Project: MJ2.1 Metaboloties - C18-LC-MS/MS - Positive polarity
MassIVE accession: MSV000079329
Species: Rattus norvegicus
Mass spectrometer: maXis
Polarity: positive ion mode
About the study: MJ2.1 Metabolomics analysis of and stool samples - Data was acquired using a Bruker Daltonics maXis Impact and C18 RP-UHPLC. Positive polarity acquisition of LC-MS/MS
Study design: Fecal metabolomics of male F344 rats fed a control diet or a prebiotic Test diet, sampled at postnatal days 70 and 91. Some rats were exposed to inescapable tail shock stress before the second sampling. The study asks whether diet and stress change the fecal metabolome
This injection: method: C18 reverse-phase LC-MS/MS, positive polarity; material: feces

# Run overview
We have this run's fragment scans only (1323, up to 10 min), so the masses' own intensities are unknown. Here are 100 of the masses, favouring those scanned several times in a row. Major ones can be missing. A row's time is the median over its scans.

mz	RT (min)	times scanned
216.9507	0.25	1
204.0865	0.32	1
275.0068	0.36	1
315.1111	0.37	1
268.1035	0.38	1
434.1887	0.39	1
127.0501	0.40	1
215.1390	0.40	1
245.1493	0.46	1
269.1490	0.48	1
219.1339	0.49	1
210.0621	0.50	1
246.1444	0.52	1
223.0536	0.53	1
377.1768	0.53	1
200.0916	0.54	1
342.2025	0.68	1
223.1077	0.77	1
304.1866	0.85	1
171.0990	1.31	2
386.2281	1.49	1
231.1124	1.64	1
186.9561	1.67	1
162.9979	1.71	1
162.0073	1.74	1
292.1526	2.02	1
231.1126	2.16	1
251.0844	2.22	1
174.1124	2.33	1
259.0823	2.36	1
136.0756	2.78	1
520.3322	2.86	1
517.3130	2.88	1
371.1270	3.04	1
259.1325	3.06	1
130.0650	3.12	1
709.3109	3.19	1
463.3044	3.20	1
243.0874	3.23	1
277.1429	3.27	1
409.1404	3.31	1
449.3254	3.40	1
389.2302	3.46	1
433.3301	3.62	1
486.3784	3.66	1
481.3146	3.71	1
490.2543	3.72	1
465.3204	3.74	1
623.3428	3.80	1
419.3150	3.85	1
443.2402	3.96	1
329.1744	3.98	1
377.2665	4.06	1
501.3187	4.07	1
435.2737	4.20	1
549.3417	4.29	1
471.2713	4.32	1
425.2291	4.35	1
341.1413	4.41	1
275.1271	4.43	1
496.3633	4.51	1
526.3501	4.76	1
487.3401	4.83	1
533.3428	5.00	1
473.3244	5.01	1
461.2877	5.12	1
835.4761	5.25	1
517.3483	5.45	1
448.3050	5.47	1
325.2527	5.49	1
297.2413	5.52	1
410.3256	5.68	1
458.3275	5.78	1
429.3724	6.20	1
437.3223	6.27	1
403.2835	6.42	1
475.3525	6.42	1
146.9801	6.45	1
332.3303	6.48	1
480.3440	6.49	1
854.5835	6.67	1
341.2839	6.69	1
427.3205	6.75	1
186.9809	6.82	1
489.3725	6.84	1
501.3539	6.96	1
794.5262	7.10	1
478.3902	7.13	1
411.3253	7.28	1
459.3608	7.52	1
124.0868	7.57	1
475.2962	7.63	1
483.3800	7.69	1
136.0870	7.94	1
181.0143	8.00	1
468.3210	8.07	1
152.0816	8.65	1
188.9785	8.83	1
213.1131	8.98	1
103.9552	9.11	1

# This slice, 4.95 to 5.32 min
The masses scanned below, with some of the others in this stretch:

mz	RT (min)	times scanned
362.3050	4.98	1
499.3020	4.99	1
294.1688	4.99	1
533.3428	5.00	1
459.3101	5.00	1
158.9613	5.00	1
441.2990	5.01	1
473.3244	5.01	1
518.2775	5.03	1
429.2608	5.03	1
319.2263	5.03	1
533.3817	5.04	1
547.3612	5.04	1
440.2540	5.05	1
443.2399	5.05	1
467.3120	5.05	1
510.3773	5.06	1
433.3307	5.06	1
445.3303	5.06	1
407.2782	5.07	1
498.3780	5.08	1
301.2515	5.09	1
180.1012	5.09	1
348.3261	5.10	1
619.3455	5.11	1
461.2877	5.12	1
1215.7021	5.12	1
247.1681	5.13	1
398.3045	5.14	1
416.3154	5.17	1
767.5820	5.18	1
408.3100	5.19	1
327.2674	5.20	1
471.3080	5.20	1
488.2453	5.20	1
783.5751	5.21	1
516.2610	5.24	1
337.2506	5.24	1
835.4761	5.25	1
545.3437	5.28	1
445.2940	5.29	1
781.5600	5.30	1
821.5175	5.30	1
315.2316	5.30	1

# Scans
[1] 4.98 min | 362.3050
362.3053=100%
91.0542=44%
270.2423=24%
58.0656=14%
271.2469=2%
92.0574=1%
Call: [M]+ of C23H40NO2; probably C[N+](C)(CCCCCCCCCCCCCC(=O)O)Cc1ccccc1 or a near isomer. Estimated probability 0.77. Class: Benzene and substituted derivatives.
Annotated peaks:
  58.0656 = C3H8N+
  91.0542 = C7H7+
  270.2423 = C16H32NO2+
  362.3053 = C23H40NO2+ precursor

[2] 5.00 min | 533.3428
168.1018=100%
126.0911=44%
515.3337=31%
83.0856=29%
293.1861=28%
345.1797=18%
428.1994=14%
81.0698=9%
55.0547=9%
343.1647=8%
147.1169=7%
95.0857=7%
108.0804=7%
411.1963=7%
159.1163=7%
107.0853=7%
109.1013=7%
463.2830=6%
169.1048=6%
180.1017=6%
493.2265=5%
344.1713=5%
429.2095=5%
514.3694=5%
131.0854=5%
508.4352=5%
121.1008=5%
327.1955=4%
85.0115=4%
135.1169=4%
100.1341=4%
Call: Best ion formula, uncertain: C29H50NaO7+. This scan alone may not settle the call.

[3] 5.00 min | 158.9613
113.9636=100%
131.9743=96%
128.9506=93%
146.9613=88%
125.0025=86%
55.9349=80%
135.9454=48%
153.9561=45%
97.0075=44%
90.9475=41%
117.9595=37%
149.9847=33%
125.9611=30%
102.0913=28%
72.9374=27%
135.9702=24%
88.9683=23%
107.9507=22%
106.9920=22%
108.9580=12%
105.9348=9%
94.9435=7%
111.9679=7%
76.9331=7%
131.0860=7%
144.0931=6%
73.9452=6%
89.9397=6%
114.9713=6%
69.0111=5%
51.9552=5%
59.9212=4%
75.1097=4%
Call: Likely inorganic or metal-containing ion. Estimated probability 0.80.

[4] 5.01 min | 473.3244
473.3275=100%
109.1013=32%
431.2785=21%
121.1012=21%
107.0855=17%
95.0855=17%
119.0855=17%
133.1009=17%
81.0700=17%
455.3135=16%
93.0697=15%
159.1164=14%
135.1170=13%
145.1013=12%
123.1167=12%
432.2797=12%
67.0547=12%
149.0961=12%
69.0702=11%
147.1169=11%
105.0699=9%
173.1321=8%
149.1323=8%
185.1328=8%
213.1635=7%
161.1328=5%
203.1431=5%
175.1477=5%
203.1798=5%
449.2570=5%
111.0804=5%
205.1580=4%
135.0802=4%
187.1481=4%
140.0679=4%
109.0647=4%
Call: Best ion formula, uncertain: C29H45O5+. This scan alone may not settle the call. Estimated probability 0.89.
Annotated peaks:
  67.0547 = C5H7+
  69.0702 = C5H9+
  81.0700 = C6H9+
  93.0697 = C7H9+
  95.0855 = C7H11+
  105.0699 = C8H9+
  107.0855 = C8H11+
  109.0647 = C7H9O+
  109.1013 = C8H13+
  111.0804 = C7H11O+
  119.0855 = C9H11+
  121.1012 = C9H13+
  123.1167 = C9H15+
  133.1009 = C10H13+
  135.0802 = C9H11O+
  135.1170 = C10H15+
  145.1013 = C11H13+
  147.1169 = C11H15+
  149.0961 = C10H13O+
  149.1323 = C11H17+
  159.1164 = C12H15+
  161.1328 = C12H17+
  173.1321 = C13H17+
  175.1477 = C13H19+
  185.1328 = C14H17+
  187.1481 = C14H19+
  203.1431 = C14H19O+
  203.1798 = C15H23+
  205.1580 = C14H21O+
  213.1635 = C16H21+
  431.2785 = C26H39O5+
  455.3135 = C29H43O4+
  473.3275 = C29H45O5+ precursor

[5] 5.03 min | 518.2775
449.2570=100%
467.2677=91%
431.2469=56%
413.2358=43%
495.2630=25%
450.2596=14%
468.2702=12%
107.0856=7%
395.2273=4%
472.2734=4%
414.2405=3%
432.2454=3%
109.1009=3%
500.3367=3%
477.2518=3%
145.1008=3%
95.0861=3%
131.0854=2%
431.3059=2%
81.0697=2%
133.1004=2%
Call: Candidate ion formulas, none certain: C25H44NO8S+ 0.50. If right, neutral C25H43NO8S, [M+H]+. Under C25H44NO8S+: peaks explained: 449.2570 C22H41O7S+, 431.2469 C22H39O6S+, 413.2358 C22H37O5S+, 107.0856 C8H11+.

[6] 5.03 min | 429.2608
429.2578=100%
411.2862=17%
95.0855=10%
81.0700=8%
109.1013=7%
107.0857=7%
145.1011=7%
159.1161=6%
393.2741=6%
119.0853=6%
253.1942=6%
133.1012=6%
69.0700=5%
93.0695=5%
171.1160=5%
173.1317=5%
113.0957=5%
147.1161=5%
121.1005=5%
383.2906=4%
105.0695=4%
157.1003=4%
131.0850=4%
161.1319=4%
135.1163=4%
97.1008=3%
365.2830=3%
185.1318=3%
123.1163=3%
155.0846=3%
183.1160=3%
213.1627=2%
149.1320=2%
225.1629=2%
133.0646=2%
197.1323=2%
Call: Fragments with one fitting formula: 173.1317 C13H17+, 171.1160 C13H15+, 161.1319 C12H17+, 159.1161 C12H15+, 149.1320 C11H17+, 147.1161 C11H15+, 145.1011 C11H13+, 135.1163 C10H15+, 133.1012 C10H13+, 131.0850 C10H11+, 123.1163 C9H15+, 121.1005 C9H13+, 119.0853 C9H11+, 109.1013 C8H13+, 107.0857 C8H11+, 105.0695 C8H9+, 97.1008 C7H13+, 95.0855 C7H11+, 93.0695 C7H9+, 81.0700 C6H9+, 69.0700 C5H9+.

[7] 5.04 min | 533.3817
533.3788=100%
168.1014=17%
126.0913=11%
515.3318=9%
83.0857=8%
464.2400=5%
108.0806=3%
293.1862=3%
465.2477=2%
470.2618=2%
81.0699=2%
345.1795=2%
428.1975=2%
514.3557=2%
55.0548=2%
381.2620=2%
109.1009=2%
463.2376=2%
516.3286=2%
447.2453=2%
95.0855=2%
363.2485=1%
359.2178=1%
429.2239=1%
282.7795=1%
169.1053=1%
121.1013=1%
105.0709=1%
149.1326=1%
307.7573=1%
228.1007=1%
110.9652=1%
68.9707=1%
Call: Fragments with one fitting formula: 149.1326 C11H17+, 126.0913 C7H12NO+, 121.1013 C9H13+, 109.1009 C8H13+, 108.0806 C7H10N+, 95.0855 C7H11+, 83.0857 C6H11+, 81.0699 C6H9+, 55.0548 C4H7+.

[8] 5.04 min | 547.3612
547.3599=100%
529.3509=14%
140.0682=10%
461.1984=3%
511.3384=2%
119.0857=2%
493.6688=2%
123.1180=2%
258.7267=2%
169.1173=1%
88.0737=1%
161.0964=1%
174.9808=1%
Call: Best ion formula, uncertain: C30H52NaO7+. This scan alone may not settle the call.

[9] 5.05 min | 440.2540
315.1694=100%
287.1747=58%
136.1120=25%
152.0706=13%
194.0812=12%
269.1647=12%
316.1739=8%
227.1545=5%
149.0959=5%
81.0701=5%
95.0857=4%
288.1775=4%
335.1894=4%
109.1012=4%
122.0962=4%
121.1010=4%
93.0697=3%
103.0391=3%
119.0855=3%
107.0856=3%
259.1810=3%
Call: Best ion formula, uncertain: C25H34N3O4+. This spectrum alone may not be enough to confirm it. Estimated probability 0.57.
Annotated peaks:
  81.0701 = C6H9+
  95.0857 = C7H11+
  109.1012 = C8H13+
  136.1120 = C9H14N+
  149.0959 = C10H13O+
  152.0706 = C8H10NO2+
  194.0812 = C10H12NO3+
  227.1545 = C15H19N2+
  269.1647 = C17H21N2O+
  287.1747 = C17H23N2O2+
  315.1694 = C18H23N2O3+

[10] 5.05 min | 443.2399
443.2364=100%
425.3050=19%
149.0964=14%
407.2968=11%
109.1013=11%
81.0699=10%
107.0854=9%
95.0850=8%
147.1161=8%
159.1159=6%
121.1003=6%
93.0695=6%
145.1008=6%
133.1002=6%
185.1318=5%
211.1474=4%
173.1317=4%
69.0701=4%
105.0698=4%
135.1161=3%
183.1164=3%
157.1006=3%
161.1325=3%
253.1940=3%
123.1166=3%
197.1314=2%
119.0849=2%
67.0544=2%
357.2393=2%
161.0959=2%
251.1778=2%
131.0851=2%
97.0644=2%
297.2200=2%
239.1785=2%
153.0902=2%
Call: Neutral losses: C3H2O3 to 357.2393. Fragments with one fitting formula: 173.1317 C13H17+, 161.1325 C12H17+, 157.1006 C12H13+, 149.0964 C10H13O+, 147.1161 C11H15+, 145.1008 C11H13+, 135.1161 C10H15+, 131.0851 C10H11+, 123.1166 C9H15+, 119.0849 C9H11+, 109.1013 C8H13+, 107.0854 C8H11+, 105.0698 C8H9+, 95.0850 C7H11+, 93.0695 C7H9+, 81.0699 C6H9+, 69.0701 C5H9+, 67.0544 C5H7+.

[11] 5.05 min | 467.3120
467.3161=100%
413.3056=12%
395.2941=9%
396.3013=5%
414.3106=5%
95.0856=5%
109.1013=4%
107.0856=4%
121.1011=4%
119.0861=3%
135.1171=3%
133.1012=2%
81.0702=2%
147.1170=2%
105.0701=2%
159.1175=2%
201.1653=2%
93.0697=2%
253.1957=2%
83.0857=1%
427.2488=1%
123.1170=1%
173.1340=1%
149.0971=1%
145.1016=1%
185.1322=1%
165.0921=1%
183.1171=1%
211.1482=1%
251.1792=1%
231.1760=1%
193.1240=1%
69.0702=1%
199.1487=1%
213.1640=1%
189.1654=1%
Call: Fragments with one fitting formula: 159.1175 C12H15+, 147.1170 C11H15+, 145.1016 C11H13+, 135.1171 C10H15+, 133.1012 C10H13+, 123.1170 C9H15+, 121.1011 C9H13+, 119.0861 C9H11+, 109.1013 C8H13+, 107.0856 C8H11+, 105.0701 C8H9+, 95.0856 C7H11+, 93.0697 C7H9+, 83.0857 C6H11+, 81.0702 C6H9+, 69.0702 C5H9+.

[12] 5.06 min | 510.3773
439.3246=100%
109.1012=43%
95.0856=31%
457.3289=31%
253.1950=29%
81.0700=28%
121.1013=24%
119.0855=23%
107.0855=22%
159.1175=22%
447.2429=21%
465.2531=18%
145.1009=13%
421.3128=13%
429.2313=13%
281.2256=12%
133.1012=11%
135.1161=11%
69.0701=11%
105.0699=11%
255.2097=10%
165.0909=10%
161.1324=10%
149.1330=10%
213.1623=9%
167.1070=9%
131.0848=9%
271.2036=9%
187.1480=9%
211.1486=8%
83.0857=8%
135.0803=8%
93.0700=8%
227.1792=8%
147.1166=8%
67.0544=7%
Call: The ion is C29H52NO6+. Estimated probability 0.94.
Annotated peaks:
  67.0544 = C5H7+
  69.0701 = C5H9+
  81.0700 = C6H9+
  83.0857 = C6H11+
  93.0700 = C7H9+
  95.0856 = C7H11+
  105.0699 = C8H9+
  107.0855 = C8H11+
  109.1012 = C8H13+
  119.0855 = C9H11+
  121.1013 = C9H13+
  131.0848 = C10H11+
  133.1012 = C10H13+
  135.0803 = C9H11O+
  135.1161 = C10H15+
  145.1009 = C11H13+
  147.1166 = C11H15+
  149.1330 = C11H17+
  159.1175 = C12H15+
  161.1324 = C12H17+
  165.0909 = C10H13O2+
  167.1070 = C10H15O2+
  187.1480 = C14H19+
  211.1486 = C16H19+
  227.1792 = C17H23+
  253.1950 = C19H25+
  255.2097 = C19H27+

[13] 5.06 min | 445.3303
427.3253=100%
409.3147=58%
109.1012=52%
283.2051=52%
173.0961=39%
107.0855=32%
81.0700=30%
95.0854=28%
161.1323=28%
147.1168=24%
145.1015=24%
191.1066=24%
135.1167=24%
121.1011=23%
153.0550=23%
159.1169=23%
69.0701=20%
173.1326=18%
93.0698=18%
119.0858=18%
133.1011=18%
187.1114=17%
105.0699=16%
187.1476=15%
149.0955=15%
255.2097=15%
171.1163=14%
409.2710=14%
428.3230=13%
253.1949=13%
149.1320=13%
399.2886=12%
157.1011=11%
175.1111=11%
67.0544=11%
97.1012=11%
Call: The ion is C28H45O4+. Estimated probability 0.99. Class: Steroids and steroid derivatives.
Annotated peaks:
  67.0544 = C5H7+
  69.0701 = C5H9+
  81.0700 = C6H9+
  93.0698 = C7H9+
  95.0854 = C7H11+
  97.1012 = C7H13+
  105.0699 = C8H9+
  107.0855 = C8H11+
  109.1012 = C8H13+
  119.0858 = C9H11+
  121.1011 = C9H13+
  133.1011 = C10H13+
  135.1167 = C10H15+
  145.1015 = C11H13+
  147.1168 = C11H15+
  149.0955 = C10H13O+
  149.1320 = C11H17+
  153.0550 = C8H9O3+
  157.1011 = C12H13+
  159.1169 = C12H15+
  161.1323 = C12H17+
  171.1163 = C13H15+
  173.0961 = C12H13O+
  173.1326 = C13H17+
  175.1111 = C12H15O+
  187.1114 = C13H15O+
  187.1476 = C14H19+
  191.1066 = C12H15O2+
  253.1949 = C19H25+
  255.2097 = C19H27+
  283.2051 = C20H27O+
  399.2886 = C26H39O3+

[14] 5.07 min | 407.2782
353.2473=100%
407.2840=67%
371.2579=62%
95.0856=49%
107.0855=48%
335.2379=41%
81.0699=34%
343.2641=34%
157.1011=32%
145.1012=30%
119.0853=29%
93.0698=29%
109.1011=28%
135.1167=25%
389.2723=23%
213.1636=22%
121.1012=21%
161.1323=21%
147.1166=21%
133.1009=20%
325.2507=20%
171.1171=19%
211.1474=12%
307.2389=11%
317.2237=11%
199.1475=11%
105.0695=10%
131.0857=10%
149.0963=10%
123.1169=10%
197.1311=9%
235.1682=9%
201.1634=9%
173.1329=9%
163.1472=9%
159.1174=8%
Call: [M+H]+ of C24H38O5. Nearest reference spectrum 3-alpha-7-beta-12-keto, CC(CCC(=O)O)C1CCC2C3C(O)CC4CC(O)CCC4(C)C3CC(=O)C12C; the fit is partial, so an isomer is as likely. The isomer CC(CCC(=O)O)C1CCC2C3C(=O)C(O)C4CC(O)CCC4(C)C3CCC12C fits about as well. Belongs to Steroids and steroid derivatives.
Annotated peaks:
  81.0699 = C6H9+
  93.0698 = C7H9+
  95.0856 = C7H11+
  105.0695 = C8H9+
  107.0855 = C8H11+
  109.1011 = C8H13+
  119.0853 = C9H11+
  121.1012 = C9H13+
  131.0857 = C10H11+
  133.1009 = C10H13+
  135.1167 = C10H15+
  145.1012 = C11H13+
  147.1166 = C11H15+
  157.1011 = C12H13+
  159.1174 = C12H15+
  161.1323 = C12H17+
  171.1171 = C13H15+
  173.1329 = C13H17+
  199.1475 = C15H19+
  211.1474 = C16H19+
  213.1636 = C16H21+
  335.2379 = C24H31O+
  343.2641 = C23H35O2+
  353.2473 = C24H33O2+
  371.2579 = C24H35O3+
  407.2840 = C24H39O5+ precursor

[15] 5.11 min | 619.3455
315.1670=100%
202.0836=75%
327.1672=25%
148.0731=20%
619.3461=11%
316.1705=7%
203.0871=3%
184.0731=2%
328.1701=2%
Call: [M+Na]+ of C33H48N4O6, probably Stercobilinogen, CCC1C(=O)NC(Cc2[nH]c(Cc3[nH]c(CC4NC(=O)C(C)C4CC)c(C)c3CCC(=O)O)c(CCC(=O)O)c2C)C1C. Estimated probability 0.77.
Annotated peaks:
  148.0731 = C7H11NNaO+
  202.0836 = C10H13NNaO2+
  619.3461 = C33H48N4NaO6+ precursor
Candidates for C33H48N4O6 [M+Na]+, with the chance of each:
  Stercobilinogen, CCC1C(=O)NC(Cc2[nH]c(Cc3[nH]c(CC4NC(=O)C(C)C4CC)c(C)c3CCC(=O)O)c(CCC(=O)O)c2C)C1C 77%
  none of these 23%

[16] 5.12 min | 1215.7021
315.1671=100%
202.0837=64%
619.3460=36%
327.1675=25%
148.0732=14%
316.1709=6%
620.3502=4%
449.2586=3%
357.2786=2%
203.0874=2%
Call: Comes out with scan 15, and the two masses fit one molecule, C33H48N4O6, as [M+Na]+ there and [2M+Na]+ here. That would make the ion C66H96N8NaO12+.
Annotated peaks:
  148.0732 = C7H11NNaO+

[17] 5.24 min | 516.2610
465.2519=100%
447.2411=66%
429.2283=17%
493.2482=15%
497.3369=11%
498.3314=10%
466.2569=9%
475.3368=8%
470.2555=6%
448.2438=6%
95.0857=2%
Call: Candidate ion formulas, none certain: C25H42NO8S+ 0.24.

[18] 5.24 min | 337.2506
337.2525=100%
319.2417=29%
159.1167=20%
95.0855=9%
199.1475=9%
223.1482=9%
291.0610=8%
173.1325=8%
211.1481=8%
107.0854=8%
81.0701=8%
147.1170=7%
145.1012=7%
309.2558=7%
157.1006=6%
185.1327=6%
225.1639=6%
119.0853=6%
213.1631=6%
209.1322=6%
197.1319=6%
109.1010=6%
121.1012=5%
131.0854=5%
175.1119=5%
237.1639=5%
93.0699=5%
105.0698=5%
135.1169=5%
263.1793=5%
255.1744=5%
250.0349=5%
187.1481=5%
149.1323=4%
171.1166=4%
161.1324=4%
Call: Best ion formula, uncertain: C24H33O+. This scan alone may not settle the call. Estimated probability 0.63.
Annotated peaks:
  81.0701 = C6H9+
  93.0699 = C7H9+
  95.0855 = C7H11+
  105.0698 = C8H9+
  107.0854 = C8H11+
  109.1010 = C8H13+
  119.0853 = C9H11+
  121.1012 = C9H13+
  131.0854 = C10H11+
  135.1169 = C10H15+
  145.1012 = C11H13+
  147.1170 = C11H15+
  149.1323 = C11H17+
  157.1006 = C12H13+
  159.1167 = C12H15+
  161.1324 = C12H17+
  171.1166 = C13H15+
  173.1325 = C13H17+
  175.1119 = C12H15O+
  185.1327 = C14H17+
  187.1481 = C14H19+
  197.1319 = C15H17+
  199.1475 = C15H19+
  209.1322 = C16H17+
  211.1481 = C16H19+
  213.1631 = C16H21+
  223.1482 = C17H19+
  225.1639 = C17H21+
  237.1639 = C18H21+
  255.1744 = C18H23O+
  263.1793 = C20H23+
  319.2417 = C24H31+
  337.2525 = C24H33O+ precursor

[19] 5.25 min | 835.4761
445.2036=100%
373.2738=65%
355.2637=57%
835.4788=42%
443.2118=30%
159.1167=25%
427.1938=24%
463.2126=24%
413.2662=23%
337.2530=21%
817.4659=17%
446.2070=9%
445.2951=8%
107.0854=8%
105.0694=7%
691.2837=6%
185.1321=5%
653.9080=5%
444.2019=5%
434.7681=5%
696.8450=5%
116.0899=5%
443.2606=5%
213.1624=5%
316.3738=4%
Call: Neutral losses: H2O to 817.4659. Fragments with one fitting formula: 159.1167 C12H15+, 107.0854 C8H11+, 105.0694 C8H9+.

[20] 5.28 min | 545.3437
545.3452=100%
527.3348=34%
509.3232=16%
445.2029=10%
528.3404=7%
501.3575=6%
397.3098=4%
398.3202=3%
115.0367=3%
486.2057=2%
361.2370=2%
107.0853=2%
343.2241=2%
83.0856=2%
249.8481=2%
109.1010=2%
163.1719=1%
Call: C30H50NaO7+; most likely C30H50O7 as [M+Na]+. No structure assigned. Estimated probability 0.90.
Annotated peaks:
  83.0856 = C6H11+
  107.0853 = C8H11+
  109.1010 = C8H13+
  115.0367 = C3H8NaO3+
  343.2241 = C20H32NaO3+
  361.2370 = C22H33O4+
  397.3098 = C27H41O2+
  527.3348 = C30H48NaO6+
  545.3452 = C30H50NaO7+ precursor
Candidates for C30H50O7 [M+Na]+, with the chance of each:
  nahuoic acid A, CC(=CC1C(C(C)=CCC(O)CC(O)C(C)C(O)C(C)C)C(C)=CC2(C)C(O)CC(O)C(C)C12)C(=O)O 6%
  CC(=CC1C(C(C)=CCC(O)CC(O)C(C)C(O)C(C)C)C(C)=CC2(C)C(O)C(O)CC(C)C12)C(=O)O 4%
  none of these 90%

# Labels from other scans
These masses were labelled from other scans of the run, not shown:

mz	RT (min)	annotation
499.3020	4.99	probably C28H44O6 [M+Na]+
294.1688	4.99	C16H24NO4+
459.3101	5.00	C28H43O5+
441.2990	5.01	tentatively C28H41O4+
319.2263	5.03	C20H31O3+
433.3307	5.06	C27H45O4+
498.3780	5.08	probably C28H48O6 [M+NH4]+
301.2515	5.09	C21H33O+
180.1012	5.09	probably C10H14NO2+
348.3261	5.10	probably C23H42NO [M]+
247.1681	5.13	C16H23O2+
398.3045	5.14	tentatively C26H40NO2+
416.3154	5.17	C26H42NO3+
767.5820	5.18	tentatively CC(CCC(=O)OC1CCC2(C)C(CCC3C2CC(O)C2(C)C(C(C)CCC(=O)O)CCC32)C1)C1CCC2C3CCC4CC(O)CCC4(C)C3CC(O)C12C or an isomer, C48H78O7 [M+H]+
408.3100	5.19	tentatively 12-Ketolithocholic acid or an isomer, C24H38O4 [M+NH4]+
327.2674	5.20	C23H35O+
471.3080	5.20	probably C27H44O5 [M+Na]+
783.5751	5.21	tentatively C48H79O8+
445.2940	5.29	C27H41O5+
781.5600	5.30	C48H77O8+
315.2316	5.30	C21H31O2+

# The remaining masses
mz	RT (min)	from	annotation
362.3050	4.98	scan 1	likely C[N+](C)(CCCCCCCCCCCCCC(=O)O)Cc1ccccc1 or an isomer, C23H40NO2 [M]+
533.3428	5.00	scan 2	tentatively C29H50NaO7+
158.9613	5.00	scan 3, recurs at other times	probably an inorganic or metal-containing ion (perhaps background, or a peak's tail)
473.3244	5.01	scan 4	tentatively C29H45O5+
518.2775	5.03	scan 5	unlabelled
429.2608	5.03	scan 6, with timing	probably [M+Na]+ of the molecule that gives 407.2782 (tentatively 3-alpha-7-beta-12-keto or an isomer)
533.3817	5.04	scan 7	unlabelled
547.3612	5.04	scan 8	tentatively C30H52NaO7+
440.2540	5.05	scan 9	tentatively C25H34N3O4+
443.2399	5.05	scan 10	unlabelled
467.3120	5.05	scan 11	unlabelled
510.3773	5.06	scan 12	C29H52NO6+
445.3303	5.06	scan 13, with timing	probably [M+H-2H2O]+ of the molecule that gives 498.3780 (C28H48O6)
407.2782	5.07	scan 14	tentatively 3-alpha-7-beta-12-keto or an isomer, C24H38O5 [M+H]+
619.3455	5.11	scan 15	likely Stercobilinogen, C33H48N4O6 [M+Na]+
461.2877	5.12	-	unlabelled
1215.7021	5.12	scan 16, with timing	probably [2M+Na]+ of the molecule that gives 619.3455 (likely Stercobilinogen)
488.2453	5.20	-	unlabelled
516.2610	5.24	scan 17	unlabelled
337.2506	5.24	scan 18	tentatively C24H33O+
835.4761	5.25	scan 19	unlabelled
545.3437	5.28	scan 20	probably C30H50O7 [M+Na]+
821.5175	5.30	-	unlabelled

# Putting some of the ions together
- At 5.07 min, 2 masses probably come from one molecule, tentatively 3-alpha-7-beta-12-keto or an isomer (C24H38O5): 407.2782 [M+H]+ and 429.2608 [M+Na]+.
- At 5.08 min, 2 masses probably come from one molecule, C28H48O6: 498.3780 [M+NH4]+ and 445.3303 [M+H-2H2O]+.
- At 5.11 min, 2 masses probably come from one molecule, likely Stercobilinogen (C33H48N4O6): 619.3455 [M+Na]+ and 1215.7021 [2M+Na]+.